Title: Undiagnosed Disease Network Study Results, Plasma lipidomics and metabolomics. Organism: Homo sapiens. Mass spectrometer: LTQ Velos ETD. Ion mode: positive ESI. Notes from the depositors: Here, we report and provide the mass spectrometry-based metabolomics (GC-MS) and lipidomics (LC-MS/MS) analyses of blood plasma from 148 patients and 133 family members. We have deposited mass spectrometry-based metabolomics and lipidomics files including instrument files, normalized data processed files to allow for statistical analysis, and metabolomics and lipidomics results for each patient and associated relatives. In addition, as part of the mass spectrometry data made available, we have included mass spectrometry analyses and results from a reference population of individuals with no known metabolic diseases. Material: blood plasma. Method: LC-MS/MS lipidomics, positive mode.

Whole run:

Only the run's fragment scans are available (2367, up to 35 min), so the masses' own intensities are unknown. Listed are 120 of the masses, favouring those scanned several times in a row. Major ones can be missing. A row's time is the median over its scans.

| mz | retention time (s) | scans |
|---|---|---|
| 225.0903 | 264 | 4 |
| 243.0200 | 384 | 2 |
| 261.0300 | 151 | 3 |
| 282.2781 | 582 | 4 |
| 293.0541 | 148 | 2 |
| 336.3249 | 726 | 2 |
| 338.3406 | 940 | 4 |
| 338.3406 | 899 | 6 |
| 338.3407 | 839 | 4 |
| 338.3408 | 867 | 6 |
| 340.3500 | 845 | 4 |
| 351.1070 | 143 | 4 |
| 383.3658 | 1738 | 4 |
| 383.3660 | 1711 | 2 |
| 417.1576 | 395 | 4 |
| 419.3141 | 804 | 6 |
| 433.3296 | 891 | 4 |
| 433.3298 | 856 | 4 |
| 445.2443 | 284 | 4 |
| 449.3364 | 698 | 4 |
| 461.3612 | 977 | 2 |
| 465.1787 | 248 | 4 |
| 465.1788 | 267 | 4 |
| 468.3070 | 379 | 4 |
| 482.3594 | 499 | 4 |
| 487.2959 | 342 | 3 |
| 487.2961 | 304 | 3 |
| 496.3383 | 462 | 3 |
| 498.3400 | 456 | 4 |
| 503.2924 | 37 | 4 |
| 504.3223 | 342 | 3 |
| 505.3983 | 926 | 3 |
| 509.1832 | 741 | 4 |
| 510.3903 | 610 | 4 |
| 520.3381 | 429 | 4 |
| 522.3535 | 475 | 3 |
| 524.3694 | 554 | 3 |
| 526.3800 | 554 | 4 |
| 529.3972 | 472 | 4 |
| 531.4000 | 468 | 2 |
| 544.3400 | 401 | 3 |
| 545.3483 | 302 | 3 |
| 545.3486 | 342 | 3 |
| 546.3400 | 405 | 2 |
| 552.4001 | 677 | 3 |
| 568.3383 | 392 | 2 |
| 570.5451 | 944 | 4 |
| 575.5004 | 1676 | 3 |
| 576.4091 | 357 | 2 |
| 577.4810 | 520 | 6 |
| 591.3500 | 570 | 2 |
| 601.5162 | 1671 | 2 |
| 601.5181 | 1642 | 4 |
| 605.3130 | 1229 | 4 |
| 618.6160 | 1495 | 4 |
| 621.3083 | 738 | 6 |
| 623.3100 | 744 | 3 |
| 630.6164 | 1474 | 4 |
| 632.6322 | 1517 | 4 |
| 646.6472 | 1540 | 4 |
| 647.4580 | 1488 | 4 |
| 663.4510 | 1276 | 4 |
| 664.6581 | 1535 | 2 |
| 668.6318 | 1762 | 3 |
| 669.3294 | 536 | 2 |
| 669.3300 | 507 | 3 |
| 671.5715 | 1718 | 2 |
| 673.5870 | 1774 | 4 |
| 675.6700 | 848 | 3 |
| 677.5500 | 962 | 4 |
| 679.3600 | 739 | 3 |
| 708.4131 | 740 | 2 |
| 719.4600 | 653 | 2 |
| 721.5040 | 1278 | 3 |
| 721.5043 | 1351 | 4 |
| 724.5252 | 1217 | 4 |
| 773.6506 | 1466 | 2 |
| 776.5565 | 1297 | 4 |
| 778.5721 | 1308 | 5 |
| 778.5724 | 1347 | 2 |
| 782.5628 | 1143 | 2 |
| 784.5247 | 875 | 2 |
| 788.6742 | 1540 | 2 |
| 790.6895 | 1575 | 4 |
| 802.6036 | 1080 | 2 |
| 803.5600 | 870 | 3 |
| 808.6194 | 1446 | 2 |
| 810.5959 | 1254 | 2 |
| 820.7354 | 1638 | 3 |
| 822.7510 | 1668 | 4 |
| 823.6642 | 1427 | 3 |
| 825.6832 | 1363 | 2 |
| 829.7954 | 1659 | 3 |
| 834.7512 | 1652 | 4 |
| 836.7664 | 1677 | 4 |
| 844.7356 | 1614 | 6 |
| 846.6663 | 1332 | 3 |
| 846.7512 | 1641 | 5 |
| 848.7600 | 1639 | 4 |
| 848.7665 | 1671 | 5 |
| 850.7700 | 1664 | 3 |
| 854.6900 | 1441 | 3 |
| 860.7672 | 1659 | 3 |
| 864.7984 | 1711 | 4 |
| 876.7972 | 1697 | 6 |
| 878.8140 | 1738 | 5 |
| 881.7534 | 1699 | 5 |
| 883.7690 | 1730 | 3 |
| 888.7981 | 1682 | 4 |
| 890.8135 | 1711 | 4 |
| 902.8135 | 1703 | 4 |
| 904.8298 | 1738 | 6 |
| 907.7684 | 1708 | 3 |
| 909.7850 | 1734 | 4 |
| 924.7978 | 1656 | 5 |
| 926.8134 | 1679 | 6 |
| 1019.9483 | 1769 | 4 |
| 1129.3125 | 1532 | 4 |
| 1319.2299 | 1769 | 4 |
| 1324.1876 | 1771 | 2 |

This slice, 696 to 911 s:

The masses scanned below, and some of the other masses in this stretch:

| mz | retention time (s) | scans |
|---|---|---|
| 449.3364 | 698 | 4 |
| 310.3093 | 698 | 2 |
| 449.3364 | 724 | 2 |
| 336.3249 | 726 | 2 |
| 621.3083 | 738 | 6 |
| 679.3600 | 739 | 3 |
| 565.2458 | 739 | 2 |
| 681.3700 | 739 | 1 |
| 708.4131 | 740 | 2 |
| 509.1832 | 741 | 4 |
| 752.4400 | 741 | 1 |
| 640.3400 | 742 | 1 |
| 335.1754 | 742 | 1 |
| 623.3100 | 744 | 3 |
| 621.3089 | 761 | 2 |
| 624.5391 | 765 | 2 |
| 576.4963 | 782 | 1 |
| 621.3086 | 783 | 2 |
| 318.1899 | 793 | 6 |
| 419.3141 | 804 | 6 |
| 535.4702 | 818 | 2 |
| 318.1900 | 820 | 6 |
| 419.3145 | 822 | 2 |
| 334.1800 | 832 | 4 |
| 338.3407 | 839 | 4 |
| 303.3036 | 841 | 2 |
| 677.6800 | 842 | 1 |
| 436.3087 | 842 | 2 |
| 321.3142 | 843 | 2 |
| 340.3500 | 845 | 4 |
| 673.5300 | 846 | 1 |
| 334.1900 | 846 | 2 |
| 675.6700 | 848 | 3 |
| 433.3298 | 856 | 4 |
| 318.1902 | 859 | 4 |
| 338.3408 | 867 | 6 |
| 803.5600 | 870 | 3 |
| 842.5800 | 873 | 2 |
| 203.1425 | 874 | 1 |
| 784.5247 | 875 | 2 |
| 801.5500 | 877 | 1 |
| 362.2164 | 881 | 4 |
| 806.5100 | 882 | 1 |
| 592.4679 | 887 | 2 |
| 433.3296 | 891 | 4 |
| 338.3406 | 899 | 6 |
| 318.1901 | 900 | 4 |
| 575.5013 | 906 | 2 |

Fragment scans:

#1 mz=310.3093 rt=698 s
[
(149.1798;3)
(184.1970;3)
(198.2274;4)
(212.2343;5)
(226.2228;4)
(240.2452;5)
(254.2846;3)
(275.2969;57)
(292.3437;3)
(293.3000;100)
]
Ion formula probably C20H40NO+. Much of the strong signal is not assigned to this ion.

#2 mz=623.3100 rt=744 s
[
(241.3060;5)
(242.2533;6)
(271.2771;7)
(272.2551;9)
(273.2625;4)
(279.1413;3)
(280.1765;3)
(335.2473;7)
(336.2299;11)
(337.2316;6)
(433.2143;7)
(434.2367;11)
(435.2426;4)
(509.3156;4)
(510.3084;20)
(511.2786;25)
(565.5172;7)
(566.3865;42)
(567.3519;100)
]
Fragment formulas: 433.2143 C31H29O2+, 336.2299 C23H30NO+, 335.2473 C23H31N2+. Ion formula probably C38H43N2O6+.

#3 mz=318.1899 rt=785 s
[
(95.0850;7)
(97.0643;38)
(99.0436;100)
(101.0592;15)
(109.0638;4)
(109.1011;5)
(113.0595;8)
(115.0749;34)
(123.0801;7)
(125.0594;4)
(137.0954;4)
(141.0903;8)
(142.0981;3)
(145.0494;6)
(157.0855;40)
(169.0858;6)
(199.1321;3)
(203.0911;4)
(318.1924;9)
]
Fragments: 157.0855 C8H13O3+, 115.0749 C6H11O2+, 113.0595 C6H9O2+, 101.0592 C5H9O2+, 99.0436 C5H7O2+, 97.0643 C6H9O+. Likely formula C15H24O6 ([M+NH4]+, ion C15H28NO6+).

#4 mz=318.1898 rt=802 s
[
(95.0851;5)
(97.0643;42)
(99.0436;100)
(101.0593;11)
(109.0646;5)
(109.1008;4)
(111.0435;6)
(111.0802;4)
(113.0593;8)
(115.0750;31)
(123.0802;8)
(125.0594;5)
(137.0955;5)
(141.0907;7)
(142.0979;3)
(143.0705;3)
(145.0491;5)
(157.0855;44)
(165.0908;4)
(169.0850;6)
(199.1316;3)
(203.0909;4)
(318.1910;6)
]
Assigned ions: 157.0855 C8H13O3+, 115.0750 C6H11O2+, 113.0593 C6H9O2+, 101.0593 C5H9O2+, 99.0436 C5H7O2+, 97.0643 C6H9O+. Ion formula C15H28NO6+; adduct and structure open.

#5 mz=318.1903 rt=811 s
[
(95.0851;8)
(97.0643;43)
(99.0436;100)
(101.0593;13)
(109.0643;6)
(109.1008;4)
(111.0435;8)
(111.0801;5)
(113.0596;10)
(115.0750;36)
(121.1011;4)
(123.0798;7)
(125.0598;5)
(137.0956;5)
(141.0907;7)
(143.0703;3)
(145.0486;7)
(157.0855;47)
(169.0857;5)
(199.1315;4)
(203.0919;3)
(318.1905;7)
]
Peaks explained: 157.0855 C8H13O3+, 115.0750 C6H11O2+, 99.0436 C5H7O2+, 97.0643 C6H9O+. Ion formula C15H28NO6+; adduct and structure open.

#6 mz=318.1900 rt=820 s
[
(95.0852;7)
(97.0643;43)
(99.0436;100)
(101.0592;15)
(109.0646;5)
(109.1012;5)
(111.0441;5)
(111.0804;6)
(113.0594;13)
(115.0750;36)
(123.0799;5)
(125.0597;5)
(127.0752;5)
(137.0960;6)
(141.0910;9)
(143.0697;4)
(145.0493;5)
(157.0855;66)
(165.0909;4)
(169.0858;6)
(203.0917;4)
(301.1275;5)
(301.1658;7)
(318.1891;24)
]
Ion formula C15H28NO6+; adduct and structure open.

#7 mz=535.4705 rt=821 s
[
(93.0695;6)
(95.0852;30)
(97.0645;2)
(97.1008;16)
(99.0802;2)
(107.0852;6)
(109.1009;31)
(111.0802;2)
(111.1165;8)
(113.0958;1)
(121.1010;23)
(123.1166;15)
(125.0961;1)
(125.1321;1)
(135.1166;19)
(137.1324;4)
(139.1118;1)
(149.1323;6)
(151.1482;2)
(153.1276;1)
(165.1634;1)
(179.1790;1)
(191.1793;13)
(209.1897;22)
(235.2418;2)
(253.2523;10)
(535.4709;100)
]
Assigned product ions: 209.1897 C14H25O+, 121.1010 C9H13+, 109.1009 C8H13+, 95.0852 C7H11+. Ion formula C34H63O4+; adduct and structure open. Class: Glycerolipids.

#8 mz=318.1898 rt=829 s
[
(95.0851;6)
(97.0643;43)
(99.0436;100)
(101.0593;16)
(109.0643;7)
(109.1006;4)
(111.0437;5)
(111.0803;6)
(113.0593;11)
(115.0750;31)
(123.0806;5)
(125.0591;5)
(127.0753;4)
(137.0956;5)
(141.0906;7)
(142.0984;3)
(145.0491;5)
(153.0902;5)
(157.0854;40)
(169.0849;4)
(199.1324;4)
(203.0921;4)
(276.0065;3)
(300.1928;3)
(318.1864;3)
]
Assigned product ions: 157.0854 C8H13O3+, 99.0436 C5H7O2+, 97.0643 C6H9O+. Ion formula C15H28NO6+; adduct and structure open.

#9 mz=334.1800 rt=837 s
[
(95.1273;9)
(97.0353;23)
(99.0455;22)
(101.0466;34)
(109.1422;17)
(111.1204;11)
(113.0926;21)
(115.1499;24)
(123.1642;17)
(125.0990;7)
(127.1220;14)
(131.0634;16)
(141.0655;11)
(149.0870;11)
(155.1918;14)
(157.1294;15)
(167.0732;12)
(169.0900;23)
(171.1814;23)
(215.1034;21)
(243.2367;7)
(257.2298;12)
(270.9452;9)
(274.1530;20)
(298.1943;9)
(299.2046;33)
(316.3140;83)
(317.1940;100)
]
By mass alone: 141.0655 C6H9N2O2+, 127.1220 C7H15N2+.

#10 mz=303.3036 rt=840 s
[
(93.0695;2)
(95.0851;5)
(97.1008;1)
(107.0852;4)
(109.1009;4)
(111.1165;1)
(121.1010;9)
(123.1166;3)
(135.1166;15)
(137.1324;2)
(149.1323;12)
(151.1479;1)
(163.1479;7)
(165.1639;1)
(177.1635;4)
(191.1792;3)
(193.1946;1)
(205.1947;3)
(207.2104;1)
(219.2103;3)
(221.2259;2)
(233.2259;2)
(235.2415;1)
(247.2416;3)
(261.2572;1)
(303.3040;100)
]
Peaks explained: 163.1479 C12H19+, 149.1323 C11H17+, 135.1166 C10H15+, 121.1010 C9H13+. Ion formula C22H39+; adduct and structure open. Possibly formed in the source.

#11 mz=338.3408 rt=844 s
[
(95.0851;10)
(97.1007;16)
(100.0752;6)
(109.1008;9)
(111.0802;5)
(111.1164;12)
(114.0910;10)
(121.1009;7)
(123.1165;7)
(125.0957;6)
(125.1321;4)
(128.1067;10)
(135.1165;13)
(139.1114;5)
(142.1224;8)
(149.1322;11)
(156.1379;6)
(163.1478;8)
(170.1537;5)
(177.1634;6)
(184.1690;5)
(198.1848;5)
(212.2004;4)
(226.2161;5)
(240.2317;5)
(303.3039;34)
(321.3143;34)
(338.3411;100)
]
The precursor loses H3N (ammonia) to 321.3143. FA 22:1 amide, C22H43NO, [M+H]+ (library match). Double-bond position and branching are not determined. (fatty acid amide)

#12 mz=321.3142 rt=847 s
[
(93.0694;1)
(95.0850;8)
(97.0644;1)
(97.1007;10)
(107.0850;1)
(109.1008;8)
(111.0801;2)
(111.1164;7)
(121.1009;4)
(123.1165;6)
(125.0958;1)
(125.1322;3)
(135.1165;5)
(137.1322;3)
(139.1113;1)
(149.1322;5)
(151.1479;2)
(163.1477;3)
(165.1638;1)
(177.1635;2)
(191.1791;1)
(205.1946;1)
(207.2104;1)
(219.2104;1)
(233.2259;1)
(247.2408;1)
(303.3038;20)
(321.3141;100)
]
Elutes with scan 11, and the two masses fit one molecule, C22H43NO, as [M+H]+ there and [M+H-NH3]+ here. So this ion is probably C22H41O+.

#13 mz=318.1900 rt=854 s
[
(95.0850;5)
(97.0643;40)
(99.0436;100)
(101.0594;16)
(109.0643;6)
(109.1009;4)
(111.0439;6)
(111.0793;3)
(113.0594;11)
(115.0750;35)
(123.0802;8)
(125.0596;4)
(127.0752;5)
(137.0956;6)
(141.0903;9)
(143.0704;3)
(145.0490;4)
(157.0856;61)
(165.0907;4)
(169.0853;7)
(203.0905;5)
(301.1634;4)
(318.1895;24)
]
Assigned ions: 157.0856 C8H13O3+, 115.0750 C6H11O2+, 99.0436 C5H7O2+, 97.0643 C6H9O+. Ion formula C15H28NO6+; adduct and structure open.

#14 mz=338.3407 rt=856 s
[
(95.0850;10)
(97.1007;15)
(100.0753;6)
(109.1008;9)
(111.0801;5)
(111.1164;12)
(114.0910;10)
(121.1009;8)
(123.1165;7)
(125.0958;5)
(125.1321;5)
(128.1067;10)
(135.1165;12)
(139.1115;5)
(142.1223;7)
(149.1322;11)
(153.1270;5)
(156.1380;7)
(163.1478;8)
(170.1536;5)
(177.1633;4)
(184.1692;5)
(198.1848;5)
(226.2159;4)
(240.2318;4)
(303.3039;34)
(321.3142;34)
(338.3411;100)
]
Assigned ions: 321.3142 C22H41O+, 303.3039 C22H39+, 97.1007 C7H13+. Lipid FA 22:1 amide (C22H43NO, [M+H]+), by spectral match. The chain is known only by its carbons and double bonds. Belongs to fatty acid amide.

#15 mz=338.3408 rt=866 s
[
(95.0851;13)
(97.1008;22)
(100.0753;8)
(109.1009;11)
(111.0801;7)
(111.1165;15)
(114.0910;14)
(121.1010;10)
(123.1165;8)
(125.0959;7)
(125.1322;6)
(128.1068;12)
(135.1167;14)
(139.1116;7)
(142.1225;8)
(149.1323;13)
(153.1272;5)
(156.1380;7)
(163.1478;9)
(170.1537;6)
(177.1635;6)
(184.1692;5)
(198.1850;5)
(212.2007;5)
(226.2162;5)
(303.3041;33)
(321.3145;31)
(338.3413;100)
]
Assigned ions: 321.3145 C22H41O+, 303.3041 C22H39+. Likely formula C22H43NO ([M+H]+, ion C22H44NO+). Class: Fatty Acyls.

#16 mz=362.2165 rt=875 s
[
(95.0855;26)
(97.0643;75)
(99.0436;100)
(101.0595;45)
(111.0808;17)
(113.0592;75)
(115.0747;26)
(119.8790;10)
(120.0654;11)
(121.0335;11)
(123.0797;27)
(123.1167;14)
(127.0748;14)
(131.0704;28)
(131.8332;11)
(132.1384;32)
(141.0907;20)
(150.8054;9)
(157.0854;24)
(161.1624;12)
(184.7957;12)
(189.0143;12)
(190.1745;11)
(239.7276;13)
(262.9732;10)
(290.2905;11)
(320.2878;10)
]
Assigned product ions: 113.0592 C6H9O2+, 99.0436 C5H7O2+, 97.0643 C6H9O+. Ion formula C17H32NO7+; adduct and structure open.

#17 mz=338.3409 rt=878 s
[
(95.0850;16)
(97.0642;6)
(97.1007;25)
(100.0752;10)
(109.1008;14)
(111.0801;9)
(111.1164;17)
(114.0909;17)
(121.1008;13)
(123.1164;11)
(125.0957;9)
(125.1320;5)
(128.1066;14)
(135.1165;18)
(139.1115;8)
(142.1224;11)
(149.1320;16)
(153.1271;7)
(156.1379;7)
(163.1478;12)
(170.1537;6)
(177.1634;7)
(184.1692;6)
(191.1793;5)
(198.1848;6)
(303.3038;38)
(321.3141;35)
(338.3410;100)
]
Fragments: 321.3141 C22H41O+, 303.3038 C22H39+, 97.1007 C7H13+. Likely formula C22H43NO ([M+H]+, ion C22H44NO+). Class: Fatty Acyls.

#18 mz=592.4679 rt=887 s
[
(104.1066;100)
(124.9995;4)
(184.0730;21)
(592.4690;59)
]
Peaks explained: 184.0730 C5H15NO4P+, 104.1066 C5H14NO+. [M+H]+ of LPC O-24:1, C32H66NO6P.

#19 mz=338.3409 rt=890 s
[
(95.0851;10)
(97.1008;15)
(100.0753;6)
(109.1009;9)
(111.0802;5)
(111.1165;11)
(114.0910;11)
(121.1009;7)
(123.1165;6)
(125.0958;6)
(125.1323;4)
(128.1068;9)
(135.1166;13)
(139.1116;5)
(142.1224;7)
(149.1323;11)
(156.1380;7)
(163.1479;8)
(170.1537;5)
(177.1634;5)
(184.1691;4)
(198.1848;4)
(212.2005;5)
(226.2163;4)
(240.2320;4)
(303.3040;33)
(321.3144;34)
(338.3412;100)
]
Losses: H3N (ammonia) to 321.3144. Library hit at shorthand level: FA 22:1 amide | C22H43NO | [M+H]+. Compound class: fatty acid amide.

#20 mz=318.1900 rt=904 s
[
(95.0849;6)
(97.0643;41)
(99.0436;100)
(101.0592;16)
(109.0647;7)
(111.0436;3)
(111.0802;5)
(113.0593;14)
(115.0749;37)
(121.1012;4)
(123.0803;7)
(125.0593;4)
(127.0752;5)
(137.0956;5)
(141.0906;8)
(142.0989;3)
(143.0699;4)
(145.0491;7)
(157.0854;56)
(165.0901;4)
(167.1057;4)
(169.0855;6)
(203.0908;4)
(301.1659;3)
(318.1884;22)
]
Assigned ions: 157.0854 C8H13O3+, 115.0749 C6H11O2+, 113.0593 C6H9O2+, 101.0592 C5H9O2+, 99.0436 C5H7O2+, 97.0643 C6H9O+. Ion formula C15H28NO6+; adduct and structure open.

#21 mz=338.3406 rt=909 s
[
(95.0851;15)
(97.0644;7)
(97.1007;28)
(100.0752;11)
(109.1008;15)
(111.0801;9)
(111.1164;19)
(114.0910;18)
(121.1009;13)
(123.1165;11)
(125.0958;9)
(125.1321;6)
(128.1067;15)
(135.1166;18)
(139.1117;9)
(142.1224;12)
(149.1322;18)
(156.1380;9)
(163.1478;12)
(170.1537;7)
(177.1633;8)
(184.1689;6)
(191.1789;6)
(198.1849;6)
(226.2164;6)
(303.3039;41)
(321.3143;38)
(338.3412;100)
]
Assigned ions: 321.3143 C22H41O+, 303.3039 C22H39+. Likely formula C22H43NO ([M+H]+, ion C22H44NO+). Class: Fatty Acyls.

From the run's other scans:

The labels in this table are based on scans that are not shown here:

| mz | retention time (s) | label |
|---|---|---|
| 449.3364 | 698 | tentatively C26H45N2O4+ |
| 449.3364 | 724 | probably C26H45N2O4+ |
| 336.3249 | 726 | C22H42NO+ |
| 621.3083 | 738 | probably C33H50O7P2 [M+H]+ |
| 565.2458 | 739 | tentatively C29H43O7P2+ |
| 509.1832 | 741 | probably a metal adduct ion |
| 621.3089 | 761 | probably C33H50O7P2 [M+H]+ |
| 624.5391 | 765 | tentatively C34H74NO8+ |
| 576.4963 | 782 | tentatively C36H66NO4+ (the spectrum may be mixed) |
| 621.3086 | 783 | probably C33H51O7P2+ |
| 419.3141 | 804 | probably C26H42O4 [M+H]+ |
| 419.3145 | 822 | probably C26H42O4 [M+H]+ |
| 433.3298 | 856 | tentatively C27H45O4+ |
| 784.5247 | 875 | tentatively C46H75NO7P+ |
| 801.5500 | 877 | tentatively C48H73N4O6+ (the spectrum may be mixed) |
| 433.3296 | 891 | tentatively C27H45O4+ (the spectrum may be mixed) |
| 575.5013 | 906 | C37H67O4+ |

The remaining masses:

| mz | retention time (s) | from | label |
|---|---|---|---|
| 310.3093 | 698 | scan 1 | tentatively C20H40NO+ (the spectrum may be mixed) |
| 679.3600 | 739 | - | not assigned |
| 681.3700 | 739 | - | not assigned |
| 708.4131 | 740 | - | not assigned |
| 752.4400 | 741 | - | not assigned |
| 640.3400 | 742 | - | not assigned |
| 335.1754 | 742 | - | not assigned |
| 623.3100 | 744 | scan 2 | tentatively C38H43N2O6+ |
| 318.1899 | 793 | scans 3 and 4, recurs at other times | probably C15H24O6 [M+NH4]+ (perhaps background, or a peak's tail) |
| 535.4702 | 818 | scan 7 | C34H63O4+ |
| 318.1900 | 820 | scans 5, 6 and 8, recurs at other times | C15H28NO6+ (perhaps background, or a peak's tail) |
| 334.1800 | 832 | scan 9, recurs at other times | not assigned (perhaps background, or a peak's tail) |
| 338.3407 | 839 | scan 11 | putatively FA 22:1 amide, C22H43NO [M+H]+, usually a lab contaminant |
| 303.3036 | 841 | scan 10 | C22H39+ |
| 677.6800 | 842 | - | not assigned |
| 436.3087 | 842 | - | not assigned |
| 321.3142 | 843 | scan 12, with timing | probably [M+H-NH3]+ of the molecule that gives 338.3407 (putatively FA 22:1 amide), usually a lab contaminant |
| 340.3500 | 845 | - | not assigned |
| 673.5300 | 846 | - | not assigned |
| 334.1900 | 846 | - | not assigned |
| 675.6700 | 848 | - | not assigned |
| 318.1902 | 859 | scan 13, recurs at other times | C15H28NO6+ (perhaps background, or a peak's tail) |
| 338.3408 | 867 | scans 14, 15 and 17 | putatively FA 22:1 amide, C22H43NO [M+H]+, usually a lab contaminant |
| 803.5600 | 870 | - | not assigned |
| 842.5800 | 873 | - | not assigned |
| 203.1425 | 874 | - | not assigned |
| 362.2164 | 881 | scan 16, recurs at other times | C17H32NO7+ (perhaps background, or a peak's tail) |
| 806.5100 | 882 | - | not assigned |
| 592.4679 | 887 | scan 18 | LPC O-24:1, C32H66NO6P [M+H]+ |
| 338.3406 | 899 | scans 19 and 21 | putatively FA 22:1 amide, C22H43NO [M+H]+, usually a lab contaminant |
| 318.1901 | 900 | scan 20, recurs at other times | C15H28NO6+ (perhaps background, or a peak's tail) |

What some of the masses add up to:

- At 839 s, 2 masses probably come from one molecule, putatively FA 22:1 amide (C22H43NO), usually a lab contaminant: 338.3407 [M+H]+ and 321.3142 [M+H-NH3]+.